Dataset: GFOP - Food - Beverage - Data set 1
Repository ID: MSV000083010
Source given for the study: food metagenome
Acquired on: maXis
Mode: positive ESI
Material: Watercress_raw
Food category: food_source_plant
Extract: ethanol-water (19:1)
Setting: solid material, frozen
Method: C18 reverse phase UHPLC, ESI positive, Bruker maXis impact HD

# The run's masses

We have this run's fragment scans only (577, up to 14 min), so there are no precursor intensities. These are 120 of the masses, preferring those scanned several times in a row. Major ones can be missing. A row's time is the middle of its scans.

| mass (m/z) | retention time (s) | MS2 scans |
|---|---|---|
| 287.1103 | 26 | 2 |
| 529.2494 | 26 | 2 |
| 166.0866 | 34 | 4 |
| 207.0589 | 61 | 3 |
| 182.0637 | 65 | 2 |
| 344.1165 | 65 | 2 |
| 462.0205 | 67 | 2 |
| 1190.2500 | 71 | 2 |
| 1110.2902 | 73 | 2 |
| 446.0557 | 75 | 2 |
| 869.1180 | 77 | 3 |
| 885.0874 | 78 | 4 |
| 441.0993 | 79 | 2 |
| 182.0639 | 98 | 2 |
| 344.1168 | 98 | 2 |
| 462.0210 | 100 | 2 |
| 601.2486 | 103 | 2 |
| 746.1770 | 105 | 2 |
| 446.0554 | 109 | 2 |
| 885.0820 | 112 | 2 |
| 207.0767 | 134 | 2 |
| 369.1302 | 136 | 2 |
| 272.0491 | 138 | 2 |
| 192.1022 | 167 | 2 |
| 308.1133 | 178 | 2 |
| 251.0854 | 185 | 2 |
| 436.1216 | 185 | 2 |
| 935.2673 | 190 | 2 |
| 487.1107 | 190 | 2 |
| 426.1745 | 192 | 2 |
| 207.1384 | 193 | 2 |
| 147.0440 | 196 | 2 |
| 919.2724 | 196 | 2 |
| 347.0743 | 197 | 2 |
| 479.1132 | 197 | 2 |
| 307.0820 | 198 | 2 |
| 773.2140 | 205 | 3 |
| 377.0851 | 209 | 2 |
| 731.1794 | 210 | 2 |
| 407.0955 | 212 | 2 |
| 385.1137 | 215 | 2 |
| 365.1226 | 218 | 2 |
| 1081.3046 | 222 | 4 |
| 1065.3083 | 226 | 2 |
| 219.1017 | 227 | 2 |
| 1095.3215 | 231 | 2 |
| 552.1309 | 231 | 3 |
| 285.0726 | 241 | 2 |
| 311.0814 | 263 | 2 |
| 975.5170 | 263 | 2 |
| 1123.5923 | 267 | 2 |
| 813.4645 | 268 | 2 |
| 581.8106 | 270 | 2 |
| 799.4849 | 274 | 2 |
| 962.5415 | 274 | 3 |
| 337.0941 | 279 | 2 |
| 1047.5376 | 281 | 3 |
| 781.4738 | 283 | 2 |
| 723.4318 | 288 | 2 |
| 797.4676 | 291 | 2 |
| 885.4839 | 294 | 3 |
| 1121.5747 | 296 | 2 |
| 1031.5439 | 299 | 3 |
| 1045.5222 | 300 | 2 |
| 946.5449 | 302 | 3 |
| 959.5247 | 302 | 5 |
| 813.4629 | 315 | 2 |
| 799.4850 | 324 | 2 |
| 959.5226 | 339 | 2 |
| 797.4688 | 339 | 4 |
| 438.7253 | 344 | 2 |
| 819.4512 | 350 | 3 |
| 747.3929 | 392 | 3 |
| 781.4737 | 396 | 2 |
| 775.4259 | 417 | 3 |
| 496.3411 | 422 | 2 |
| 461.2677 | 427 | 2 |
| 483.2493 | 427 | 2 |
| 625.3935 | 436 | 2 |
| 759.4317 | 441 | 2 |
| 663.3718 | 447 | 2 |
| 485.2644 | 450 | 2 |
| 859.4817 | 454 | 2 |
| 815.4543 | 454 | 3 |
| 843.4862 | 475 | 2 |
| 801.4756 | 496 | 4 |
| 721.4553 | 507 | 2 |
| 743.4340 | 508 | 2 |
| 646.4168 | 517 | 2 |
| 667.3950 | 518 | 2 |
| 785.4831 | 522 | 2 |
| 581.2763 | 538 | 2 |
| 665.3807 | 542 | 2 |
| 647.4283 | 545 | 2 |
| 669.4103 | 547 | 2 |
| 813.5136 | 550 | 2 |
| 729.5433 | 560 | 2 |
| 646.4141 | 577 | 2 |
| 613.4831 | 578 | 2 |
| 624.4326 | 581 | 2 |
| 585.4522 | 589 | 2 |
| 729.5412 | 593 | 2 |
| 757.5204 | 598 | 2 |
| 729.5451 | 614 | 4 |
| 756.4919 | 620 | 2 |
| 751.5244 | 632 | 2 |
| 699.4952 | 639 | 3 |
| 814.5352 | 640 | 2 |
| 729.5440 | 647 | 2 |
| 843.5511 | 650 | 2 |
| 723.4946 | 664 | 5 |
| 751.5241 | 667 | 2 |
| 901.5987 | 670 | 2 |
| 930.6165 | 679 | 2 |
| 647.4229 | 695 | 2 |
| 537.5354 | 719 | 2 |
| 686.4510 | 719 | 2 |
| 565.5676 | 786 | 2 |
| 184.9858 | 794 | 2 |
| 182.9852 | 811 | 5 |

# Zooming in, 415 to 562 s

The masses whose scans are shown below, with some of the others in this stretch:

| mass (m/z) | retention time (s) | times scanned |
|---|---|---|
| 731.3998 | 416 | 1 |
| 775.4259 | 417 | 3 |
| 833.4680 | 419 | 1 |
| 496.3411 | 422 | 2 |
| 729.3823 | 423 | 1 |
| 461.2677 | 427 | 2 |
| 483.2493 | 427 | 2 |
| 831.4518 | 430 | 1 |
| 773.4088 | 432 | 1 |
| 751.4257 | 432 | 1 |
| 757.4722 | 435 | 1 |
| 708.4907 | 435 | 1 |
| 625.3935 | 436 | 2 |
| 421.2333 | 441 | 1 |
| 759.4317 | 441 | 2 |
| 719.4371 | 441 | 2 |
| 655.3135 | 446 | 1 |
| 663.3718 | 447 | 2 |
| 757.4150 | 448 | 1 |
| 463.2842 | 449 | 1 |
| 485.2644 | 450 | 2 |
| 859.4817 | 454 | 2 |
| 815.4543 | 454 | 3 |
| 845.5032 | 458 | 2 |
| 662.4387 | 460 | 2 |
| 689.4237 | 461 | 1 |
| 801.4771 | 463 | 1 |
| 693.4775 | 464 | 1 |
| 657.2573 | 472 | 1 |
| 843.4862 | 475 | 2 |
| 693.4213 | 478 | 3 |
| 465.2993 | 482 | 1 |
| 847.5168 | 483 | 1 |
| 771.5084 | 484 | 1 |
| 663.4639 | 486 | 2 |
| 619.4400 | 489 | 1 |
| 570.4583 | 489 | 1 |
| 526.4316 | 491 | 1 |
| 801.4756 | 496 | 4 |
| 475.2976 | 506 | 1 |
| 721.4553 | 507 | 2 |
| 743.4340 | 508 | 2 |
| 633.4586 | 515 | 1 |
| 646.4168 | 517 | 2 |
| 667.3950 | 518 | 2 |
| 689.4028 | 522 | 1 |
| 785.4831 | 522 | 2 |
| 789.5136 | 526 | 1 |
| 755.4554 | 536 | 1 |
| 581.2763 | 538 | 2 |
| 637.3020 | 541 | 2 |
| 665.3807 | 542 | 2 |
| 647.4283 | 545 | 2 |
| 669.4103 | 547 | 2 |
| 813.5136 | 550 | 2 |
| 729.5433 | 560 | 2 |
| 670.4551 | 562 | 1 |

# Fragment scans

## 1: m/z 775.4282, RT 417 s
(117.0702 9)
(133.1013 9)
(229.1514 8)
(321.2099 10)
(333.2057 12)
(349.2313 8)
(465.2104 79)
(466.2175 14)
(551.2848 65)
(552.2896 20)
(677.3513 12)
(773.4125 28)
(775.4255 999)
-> By mass alone: 133.1013 C10H13+, 117.0702 C9H9+. No formula scored well. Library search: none.

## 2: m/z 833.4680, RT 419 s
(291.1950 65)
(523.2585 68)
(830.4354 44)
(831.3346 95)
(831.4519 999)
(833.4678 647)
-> Ion formula probably C43H70NaO14+.

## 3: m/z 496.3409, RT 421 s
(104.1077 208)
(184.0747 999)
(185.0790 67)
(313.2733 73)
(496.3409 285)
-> [M+H]+ of LPC 16:0, C24H50NO7P (rule-based lipid annotation).
Assigned peaks: 104.1077: C5H14NO+; 313.2733: C19H37O3+; 496.3409: precursor

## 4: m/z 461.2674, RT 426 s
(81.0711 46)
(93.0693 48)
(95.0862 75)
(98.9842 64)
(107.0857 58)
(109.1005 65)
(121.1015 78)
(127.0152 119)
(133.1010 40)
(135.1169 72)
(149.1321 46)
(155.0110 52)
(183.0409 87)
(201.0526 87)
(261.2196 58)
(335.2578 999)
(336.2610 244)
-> C23H42O7P+; most likely C23H41O7P as [M+H]+. No structure assigned.
Assigned peaks: 93.0693: C7H9+; 95.0862: C7H11+; 98.9842: H4O4P+; 107.0857: C8H11+; 109.1005: C8H13+; 121.1015: C9H13+; 127.0152: C2H8O4P+; 133.1010: C10H13+; 135.1169: C10H15+; 149.1321: C11H17+; 155.0110: C3H8O5P+; 183.0409: C5H12O5P+; 201.0526: C5H14O6P+; 335.2578: C21H35O3+
Structure candidates for C23H41O7P [M+H]+, most likely first: CCC=CCC=CCC=CCCCCCCCC(=O)OCC(O)COP(=O)(O)OCC: 44%; CCC=CCC=CCC=CCCCCCCCC(=O)OC(CO)COP(=O)(O)OCC (in silico): 4%; not listed: 52%

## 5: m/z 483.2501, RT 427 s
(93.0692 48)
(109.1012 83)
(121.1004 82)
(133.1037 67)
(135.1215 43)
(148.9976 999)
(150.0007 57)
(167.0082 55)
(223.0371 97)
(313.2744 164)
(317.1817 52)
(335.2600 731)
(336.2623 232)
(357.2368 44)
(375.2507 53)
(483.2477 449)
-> Elutes with scan 4, and together they fit one molecule, C23H41O7P, as [M+H]+ there and [M+Na]+ here. So this ion is probably C23H41NaO7P+.
Assigned peaks: 93.0692: C7H9+; 109.1012: C8H13+; 121.1004: C9H13+; 148.9976: C2H7NaO4P+; 167.0082: C2H9NaO5P+; 313.2744: C19H37O3+; 375.2507: C21H36NaO4+; 483.2477: precursor
Structure candidates for C23H41O7P [M+Na]+, most likely first: CCC=CCC=CCC=CCCCCCCCC(=O)OCC(O)COP(=O)(O)OCC: 43%; CCC=CCC=CCC=CCCCCCCCC(=O)OC(CO)COP(=O)(O)OCC (in silico): 3%; not listed: 54%

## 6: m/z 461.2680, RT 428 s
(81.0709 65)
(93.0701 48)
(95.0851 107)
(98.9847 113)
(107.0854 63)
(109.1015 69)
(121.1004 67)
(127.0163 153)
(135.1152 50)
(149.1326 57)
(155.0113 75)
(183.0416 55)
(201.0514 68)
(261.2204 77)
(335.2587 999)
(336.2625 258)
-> C23H42O7P+; most likely C23H41O7P as [M+H]+. No structure assigned. Likely class: Glycerophospholipids.
Assigned peaks: 81.0709: C6H9+; 93.0701: C7H9+; 95.0851: C7H11+; 98.9847: H4O4P+; 107.0854: C8H11+; 109.1015: C8H13+; 121.1004: C9H13+; 127.0163: C2H8O4P+; 149.1326: C11H17+; 155.0113: C3H8O5P+; 183.0416: C5H12O5P+; 335.2587: C21H35O3+
Structure candidates for C23H41O7P [M+H]+, most likely first: CCC=CCC=CCC=CCCCCCCCC(=O)OCC(O)COP(=O)(O)OCC: 44%; CCC=CCC=CCC=CCCCCCCCC(=O)OC(CO)COP(=O)(O)OCC (in silico): 4%; not listed: 52%

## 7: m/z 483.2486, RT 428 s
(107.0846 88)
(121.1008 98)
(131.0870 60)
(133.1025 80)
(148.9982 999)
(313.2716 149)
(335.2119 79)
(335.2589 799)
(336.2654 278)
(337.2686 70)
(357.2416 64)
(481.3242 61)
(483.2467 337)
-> Appears at about the same time as scan 4, and together they fit one molecule, C23H41O7P, as [M+H]+ there and [M+Na]+ here. The ion is then C23H41NaO7P+.
Assigned peaks: 121.1008: C9H13+; 148.9982: C2H7NaO4P+; 335.2589: C21H35O3+; 336.2654: C21H36O3+•; 483.2467: precursor
Structure candidates for C23H41O7P [M+Na]+, most likely first: CCC=CCC=CCC=CCCCCCCCC(=O)OCC(O)COP(=O)(O)OCC: 43%; CCC=CCC=CCC=CCCCCCCCC(=O)OC(CO)COP(=O)(O)OCC (in silico): 3%; not listed: 54%

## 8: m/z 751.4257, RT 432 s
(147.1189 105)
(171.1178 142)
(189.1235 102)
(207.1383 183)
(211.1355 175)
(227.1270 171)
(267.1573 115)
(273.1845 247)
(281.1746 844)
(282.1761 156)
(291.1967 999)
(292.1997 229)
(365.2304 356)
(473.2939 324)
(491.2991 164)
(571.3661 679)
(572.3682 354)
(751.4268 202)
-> Ion formula probably C38H64NaO13+.
Assigned peaks: 171.1178: C13H15+; 207.1383: C13H19O2+; 267.1573: C13H24NaO4+; 273.1845: C18H25O2+; 281.1746: C16H25O4+; 291.1967: C18H27O3+; 365.2304: C19H34NaO5+; 572.3682: C32H53NaO7+•; 751.4268: precursor

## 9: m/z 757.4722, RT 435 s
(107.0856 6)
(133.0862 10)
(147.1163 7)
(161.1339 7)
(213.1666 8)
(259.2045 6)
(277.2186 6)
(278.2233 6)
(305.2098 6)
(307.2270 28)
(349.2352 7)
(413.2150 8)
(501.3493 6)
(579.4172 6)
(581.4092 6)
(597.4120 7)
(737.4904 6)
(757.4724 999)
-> C38H70NaO13+; most likely C38H70O13 as [M+Na]+. No structure assigned. Another ion of the same compound would help confirm this.
Assigned peaks: 107.0856: C8H11+; 133.0862: C6H13O3+; 147.1163: C11H15+; 259.2045: C16H28NaO+; 278.2233: C18H30O2+•; 305.2098: C17H30NaO3+; 307.2270: C19H31O3+; 349.2352: C19H34NaO4+; 413.2150: C19H34NaO8+; 757.4724: precursor

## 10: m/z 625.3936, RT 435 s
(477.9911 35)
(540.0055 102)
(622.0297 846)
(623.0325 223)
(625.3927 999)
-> Ion formula C32H58NaO10+; adduct and structure open. Another ion of the same compound would help confirm this. Much of the strong signal is not assigned to this ion.

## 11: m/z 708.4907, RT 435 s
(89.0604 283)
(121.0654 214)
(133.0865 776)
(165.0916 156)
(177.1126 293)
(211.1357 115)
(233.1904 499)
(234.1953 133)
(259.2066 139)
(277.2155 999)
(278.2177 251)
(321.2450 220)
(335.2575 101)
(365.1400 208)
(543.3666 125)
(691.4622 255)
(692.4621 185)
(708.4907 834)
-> Ion formula C36H70NO12+; adduct and structure open.
Assigned peaks: 89.0604: C4H9O2+; 121.0654: C8H9O+; 133.0865: C6H13O3+; 165.0916: C10H13O2+; 177.1126: C8H17O4+; 211.1357: C15H17N+•; 233.1904: C16H25O+; 259.2066: C18H27O+; 321.2450: C23H31N+•; 335.2575: C21H35O3+; 691.4622: C36H67O12+ loss of NH3; 708.4907: precursor

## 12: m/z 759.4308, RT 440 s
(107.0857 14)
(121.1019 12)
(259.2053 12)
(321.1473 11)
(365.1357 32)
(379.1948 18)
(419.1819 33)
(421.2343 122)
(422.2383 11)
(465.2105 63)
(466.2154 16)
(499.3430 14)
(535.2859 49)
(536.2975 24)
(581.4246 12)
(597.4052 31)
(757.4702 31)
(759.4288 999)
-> Ion formula probably C40H64NaO12+.
Assigned peaks: 107.0857: C8H11+; 121.1019: C9H13+; 259.2053: C18H27O+; 321.1473: C19H22NaO3+; 365.1357: C20H22NaO5+; 379.1948: C15H32NaO9+; 421.2343: C25H34NaO4+; 465.2105: C22H34NaO9+; 499.3430: C31H47O5+; 759.4288: precursor

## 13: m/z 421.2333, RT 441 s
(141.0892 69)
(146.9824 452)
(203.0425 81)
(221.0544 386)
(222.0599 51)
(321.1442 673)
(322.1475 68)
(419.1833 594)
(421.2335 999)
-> C18H39NaO7P+; most likely C18H39O7P as [M+Na]+. No structure assigned. Likely class: Organic phosphoric acids and derivatives.
Assigned peaks: 141.0892: C6H14NaO2+; 146.9824: C2H5NaO4P+; 221.0544: C6H15NaO5P+; 321.1442: C12H27NaO6P+; 421.2335: precursor
Structure candidates for C18H39O7P [M+Na]+, most likely first: Tri(butoxyethyl)phosphate, CCCCOCCOP(=O)(OCCOCCCC)OCCOCCCC: 17%; not listed: 83%

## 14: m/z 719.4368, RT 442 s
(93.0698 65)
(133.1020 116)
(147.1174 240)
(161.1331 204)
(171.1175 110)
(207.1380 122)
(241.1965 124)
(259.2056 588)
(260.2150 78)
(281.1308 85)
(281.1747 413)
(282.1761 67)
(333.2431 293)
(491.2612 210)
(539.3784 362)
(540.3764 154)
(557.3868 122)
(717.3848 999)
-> By mass alone: 171.1175 C13H15+, 161.1331 C12H17+, 147.1174 C11H15+, 93.0698 C7H9+. No formula scored well. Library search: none.

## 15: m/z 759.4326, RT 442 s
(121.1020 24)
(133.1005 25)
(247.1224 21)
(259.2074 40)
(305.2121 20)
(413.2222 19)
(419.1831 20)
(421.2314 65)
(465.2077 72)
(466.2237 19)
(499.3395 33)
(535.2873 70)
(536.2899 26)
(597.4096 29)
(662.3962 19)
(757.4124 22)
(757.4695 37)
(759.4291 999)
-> Ion formula probably C40H64NaO12+. A better scan would help confirm this.

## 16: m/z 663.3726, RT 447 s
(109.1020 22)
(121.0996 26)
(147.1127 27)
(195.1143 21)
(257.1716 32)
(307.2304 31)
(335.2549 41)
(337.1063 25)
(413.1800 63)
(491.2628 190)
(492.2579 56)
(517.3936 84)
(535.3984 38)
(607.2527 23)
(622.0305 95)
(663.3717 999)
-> Ion formula probably C34H56NaO11+. This spectrum alone may not be enough to confirm it.
Assigned peaks: 109.1020: C8H13+; 335.2549: C19H36NaO3+; 337.1063: C20H17O5+; 492.2579: C23H40O11+•; 663.3717: precursor

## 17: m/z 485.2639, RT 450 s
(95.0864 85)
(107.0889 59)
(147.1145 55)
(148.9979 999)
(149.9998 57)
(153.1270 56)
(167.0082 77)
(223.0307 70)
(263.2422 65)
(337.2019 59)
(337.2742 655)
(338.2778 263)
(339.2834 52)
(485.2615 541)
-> Tentatively CCCCCC=CCC=CCCCCCCCC(=O)OCC(O)COP(=O)(O)OCC or a related isomer (C23H43O7P, [M+Na]+).
Assigned peaks: 95.0864: C7H11+; 148.9979: C2H7NaO4P+; 153.1270: C10H17O+; 167.0082: C2H9NaO5P+; 337.2742: C21H37O3+; 485.2615: precursor
Structure candidates for C23H43O7P [M+Na]+, most likely first: CCCCCC=CCC=CCCCCCCCC(=O)OCC(O)COP(=O)(O)OCC: 35%; CCCCCC=CCC=CCCCCCCCC(=O)OCC(O)COP(=O)(OC)OC (in silico): 7%; not listed: 58%

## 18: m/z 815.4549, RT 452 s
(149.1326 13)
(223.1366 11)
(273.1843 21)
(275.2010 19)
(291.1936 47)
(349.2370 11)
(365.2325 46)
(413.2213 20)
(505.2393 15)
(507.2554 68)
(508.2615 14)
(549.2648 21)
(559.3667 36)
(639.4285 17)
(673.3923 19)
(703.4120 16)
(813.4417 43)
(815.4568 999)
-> By mass alone: 149.1326 C11H17+. No formula scored well. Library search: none.

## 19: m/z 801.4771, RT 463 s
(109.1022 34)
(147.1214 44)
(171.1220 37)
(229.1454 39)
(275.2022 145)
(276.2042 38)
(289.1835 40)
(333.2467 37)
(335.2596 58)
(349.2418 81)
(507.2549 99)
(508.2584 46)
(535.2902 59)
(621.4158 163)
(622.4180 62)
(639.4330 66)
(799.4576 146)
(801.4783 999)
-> Ion formula probably C43H70NaO12+.

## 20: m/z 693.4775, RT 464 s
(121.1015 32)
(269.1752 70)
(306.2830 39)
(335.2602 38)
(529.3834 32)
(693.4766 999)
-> Ion formula probably C34H70NaO12+. Another ion of the same compound would help confirm this.

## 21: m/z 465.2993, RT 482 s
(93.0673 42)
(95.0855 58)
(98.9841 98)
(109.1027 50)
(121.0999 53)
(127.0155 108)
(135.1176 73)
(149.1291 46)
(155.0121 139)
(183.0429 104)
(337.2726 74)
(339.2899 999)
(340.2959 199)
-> C23H46O7P+; most likely C23H45O7P as [M+H]+. No structure assigned.
Assigned peaks: 95.0855: C7H11+; 98.9841: H4O4P+; 127.0155: C2H8O4P+; 135.1176: C10H15+; 339.2899: C21H39O3+
Structure candidates for C23H45O7P [M+H]+, most likely first: CCCCCCCCC=CCCCCCCCC(=O)OCC(O)COP(=O)(O)OCC: 48%; CCCCCCCCC=CCCCCCCCC(=O)OCC(O)COP(=O)(OC)OC: 19%; not listed: 33%

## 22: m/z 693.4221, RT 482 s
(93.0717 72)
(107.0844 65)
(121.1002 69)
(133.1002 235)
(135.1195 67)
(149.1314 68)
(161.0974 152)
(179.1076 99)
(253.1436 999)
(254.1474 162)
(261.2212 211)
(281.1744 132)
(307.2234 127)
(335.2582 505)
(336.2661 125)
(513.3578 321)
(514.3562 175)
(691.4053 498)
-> Ion formula probably C38H61O11+.
Assigned peaks: 179.1076: C11H15O2+; 253.1436: C14H21O4+; 261.2212: C18H29O+; 281.1744: C16H25O4+; 335.2582: C21H35O3+; 336.2661: C21H36O3+•; 513.3578: C32H49O5+

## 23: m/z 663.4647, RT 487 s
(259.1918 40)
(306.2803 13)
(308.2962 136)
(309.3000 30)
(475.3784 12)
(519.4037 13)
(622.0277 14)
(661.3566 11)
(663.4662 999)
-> Ion formula probably C33H68NaO11+. Another ion of the same compound would help confirm this.

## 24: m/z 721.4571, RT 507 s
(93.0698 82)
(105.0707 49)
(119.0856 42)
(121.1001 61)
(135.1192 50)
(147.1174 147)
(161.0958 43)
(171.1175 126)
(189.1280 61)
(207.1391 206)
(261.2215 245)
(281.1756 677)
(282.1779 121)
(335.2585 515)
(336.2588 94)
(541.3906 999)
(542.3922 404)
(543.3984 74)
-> By mass alone: 171.1175 C13H15+, 147.1174 C11H15+, 93.0698 C7H9+. No formula scored well. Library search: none.

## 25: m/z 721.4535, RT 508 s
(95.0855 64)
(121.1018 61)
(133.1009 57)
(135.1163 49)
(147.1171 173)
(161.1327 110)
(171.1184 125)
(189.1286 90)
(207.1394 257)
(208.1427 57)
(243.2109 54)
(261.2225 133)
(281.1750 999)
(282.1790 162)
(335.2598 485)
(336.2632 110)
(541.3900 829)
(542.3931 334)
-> Mass differences fit C6H12O6 to 541.3900. By mass alone: 161.1327 C12H17+, 147.1171 C11H15+, 133.1009 C10H13+, 121.1018 C9H13+, 95.0855 C7H11+. No formula scored well. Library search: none.

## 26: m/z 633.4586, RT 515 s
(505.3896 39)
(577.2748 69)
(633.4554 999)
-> Ion formula probably C32H66NaO10+. Another ion of the same compound would help confirm this.

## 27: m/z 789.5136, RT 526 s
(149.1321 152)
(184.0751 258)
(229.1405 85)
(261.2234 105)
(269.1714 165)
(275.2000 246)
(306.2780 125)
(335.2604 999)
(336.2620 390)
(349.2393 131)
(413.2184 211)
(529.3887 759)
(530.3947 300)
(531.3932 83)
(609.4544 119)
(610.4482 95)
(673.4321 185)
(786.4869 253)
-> Ion formula probably C41H75NO11P+. What was isolated is the M+1 isotope of that ion.

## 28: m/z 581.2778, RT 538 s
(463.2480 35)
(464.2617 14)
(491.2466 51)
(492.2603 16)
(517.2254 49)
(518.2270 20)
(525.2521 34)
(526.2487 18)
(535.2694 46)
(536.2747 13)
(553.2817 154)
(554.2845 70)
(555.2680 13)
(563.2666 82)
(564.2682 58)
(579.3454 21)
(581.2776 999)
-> C34H37N4O5+; most likely C34H36N4O5 as [M+H]+. No structure assigned.
Assigned peaks: 491.2466: C33H33NO3+•; 525.2521: C33H35NO5+•; 535.2694: C33H35N4O3+ loss of CH2O2; 553.2817: C33H37N4O4+ loss of CO; 563.2666: C34H35N4O4+ loss of H2O; 581.2776: precursor
Structure candidates for C34H36N4O5 [M+H]+, most likely first: C=CC1=C(C)c2cc3nc(c4c5[nH]c(cc6[nH]c(cc1n2)C(C)C6CC)c(C)c5C(=O)OC4=O)C(CCC(=O)OC)C3C: 4%; CCC1=C(C=O)c2cc3[nH]c(c(C)c4nc(c5c6[nH]c(cc1n2)c(C)c6C(O)=C5)C(CCC(=O)O)C4C)c(C)c3C(C)O: 4%; C=Cc1c2[nH]c(c1C)C=C1NC(=C3CC(=O)OC(=O)c4c3[nH]c(c4C)C=c3[nH]c(c(C)c3CC)=C2)C(CCC(=O)O)C1C: 4%; not listed: 88%

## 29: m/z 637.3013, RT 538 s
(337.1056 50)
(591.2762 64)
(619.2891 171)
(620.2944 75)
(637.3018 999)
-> Ion formula probably C37H41N4O6+. A better scan would help confirm this.

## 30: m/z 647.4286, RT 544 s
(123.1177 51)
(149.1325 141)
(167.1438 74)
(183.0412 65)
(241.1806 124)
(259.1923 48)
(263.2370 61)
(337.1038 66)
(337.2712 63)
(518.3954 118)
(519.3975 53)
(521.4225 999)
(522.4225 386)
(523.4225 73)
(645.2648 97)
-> C34H64O9P+; most likely C34H63O9P as [M+H]+. No structure assigned.
Assigned peaks: 123.1177: C9H15+; 149.1325: C11H17+; 167.1438: C11H19O+; 183.0412: C5H12O5P+; 241.1806: C14H25O3+; 263.2370: C18H31O+; 518.3954: C32H54O5+•; 521.4225: C32H57O5+
Structure candidates for C34H63O9P [M+H]+, most likely first: CCCCCC=CCC=CCCCCCCCC(=O)OC(COC(=O)CCCCCCCCCCO)COP(=O)(O)OCC (in silico): 11%; CCCCCC=CCC=CCCCCCCCC(=O)OCC(COP(=O)(O)OCC)OC(=O)CCCCCCCCCCO (in silico): 5%; not listed: 84%

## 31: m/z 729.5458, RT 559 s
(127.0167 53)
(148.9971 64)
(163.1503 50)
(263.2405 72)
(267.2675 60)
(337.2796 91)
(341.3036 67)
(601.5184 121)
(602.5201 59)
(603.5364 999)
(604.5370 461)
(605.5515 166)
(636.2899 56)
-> Tentatively CCCCCC=CCC=CCCCCCCCC(=O)OC(COC(=O)CCCCCCCCCCCCCCCCC)COP(=O)(O)OCC or a related isomer (C41H77O8P, [M+H]+).
Assigned peaks: 601.5184: C39H69O4+; 603.5364: C39H71O4+; 605.5515: C39H73O4+

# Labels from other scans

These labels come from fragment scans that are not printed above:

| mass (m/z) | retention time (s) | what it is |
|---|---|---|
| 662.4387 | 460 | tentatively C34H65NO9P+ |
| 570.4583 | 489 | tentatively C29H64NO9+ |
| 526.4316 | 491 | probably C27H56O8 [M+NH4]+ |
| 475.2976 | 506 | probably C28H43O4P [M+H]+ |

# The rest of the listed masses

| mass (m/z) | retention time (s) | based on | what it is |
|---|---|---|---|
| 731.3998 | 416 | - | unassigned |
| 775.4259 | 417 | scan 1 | unassigned |
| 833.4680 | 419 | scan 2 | tentatively C43H70NaO14+ |
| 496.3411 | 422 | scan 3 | LPC 16:0, C24H50NO7P [M+H]+ |
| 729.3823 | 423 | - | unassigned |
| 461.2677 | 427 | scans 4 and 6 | probably C23H41O7P [M+H]+ |
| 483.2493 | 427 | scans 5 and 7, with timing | probably [M+Na]+ of the molecule that gives 461.2677 (C23H41O7P) |
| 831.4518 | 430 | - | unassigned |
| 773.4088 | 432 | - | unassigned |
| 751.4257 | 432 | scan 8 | tentatively C38H64NaO13+ |
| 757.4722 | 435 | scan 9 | probably C38H70O13 [M+Na]+ |
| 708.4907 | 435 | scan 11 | C36H70NO12+ |
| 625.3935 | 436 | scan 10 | probably C32H58NaO10+ (the spectrum may be mixed) |
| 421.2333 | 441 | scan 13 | probably C18H39O7P [M+Na]+ |
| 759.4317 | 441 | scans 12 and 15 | tentatively C40H64NaO12+ |
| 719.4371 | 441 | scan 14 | unassigned |
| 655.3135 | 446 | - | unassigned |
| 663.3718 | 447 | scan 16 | tentatively C34H56NaO11+ |
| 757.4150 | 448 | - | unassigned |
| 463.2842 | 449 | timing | probably [M+H]+ of the molecule that gives 485.2644 (tentatively CCCCCC=CCC=CCCCCCCCC(=O)OCC(O)COP(=O)(O)OCC or an isomer) |
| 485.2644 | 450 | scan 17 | tentatively CCCCCC=CCC=CCCCCCCCC(=O)OCC(O)COP(=O)(O)OCC or an isomer, C23H43O7P [M+Na]+ |
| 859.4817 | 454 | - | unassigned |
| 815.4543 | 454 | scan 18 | unassigned |
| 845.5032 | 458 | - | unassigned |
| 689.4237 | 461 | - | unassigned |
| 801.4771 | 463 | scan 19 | tentatively C43H70NaO12+ |
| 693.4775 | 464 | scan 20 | tentatively C34H70NaO12+ |
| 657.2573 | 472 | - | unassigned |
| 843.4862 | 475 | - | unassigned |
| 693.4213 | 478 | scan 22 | tentatively C38H61O11+ |
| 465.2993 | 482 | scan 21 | probably C23H45O7P [M+H]+ |
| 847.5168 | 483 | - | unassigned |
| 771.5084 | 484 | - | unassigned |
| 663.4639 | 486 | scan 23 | tentatively C33H68NaO11+ |
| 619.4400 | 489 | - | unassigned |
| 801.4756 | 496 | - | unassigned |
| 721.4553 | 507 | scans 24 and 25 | unassigned |
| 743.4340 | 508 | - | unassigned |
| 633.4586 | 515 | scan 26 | tentatively C32H66NaO10+ |
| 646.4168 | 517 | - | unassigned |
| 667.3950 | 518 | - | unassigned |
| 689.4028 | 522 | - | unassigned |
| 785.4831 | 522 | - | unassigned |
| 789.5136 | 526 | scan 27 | perhaps an isotope peak of C41H75NO11P+ |
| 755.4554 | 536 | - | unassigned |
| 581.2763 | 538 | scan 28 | probably C34H36N4O5 [M+H]+ |
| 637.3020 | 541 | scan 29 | tentatively C37H41N4O6+ |
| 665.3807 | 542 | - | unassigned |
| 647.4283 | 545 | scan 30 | probably C34H63O9P [M+H]+ |
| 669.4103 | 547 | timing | probably [M+Na]+ of the molecule that gives 647.4283 (C34H63O9P) |
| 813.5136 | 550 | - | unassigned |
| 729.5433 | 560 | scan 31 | tentatively CCCCCC=CCC=CCCCCCCCC(=O)OC(COC(=O)CCCCCCCCCCCCCCCCC)COP(=O)(O)OCC or an isomer, C41H77O8P [M+H]+ |
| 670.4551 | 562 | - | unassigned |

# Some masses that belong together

- At 427 s, 2 masses probably come from one molecule, C23H41O7P: 461.2677 [M+H]+ and 483.2493 [M+Na]+.
- At 450 s, 2 masses probably come from one molecule, tentatively CCCCCC=CCC=CCCCCCCCC(=O)OCC(O)COP(=O)(O)OCC or an isomer (C23H43O7P): 485.2644 [M+Na]+ and 463.2842 [M+H]+.
- At 545 s, 2 masses probably come from one molecule, C34H63O9P: 647.4283 [M+H]+ and 669.4103 [M+Na]+.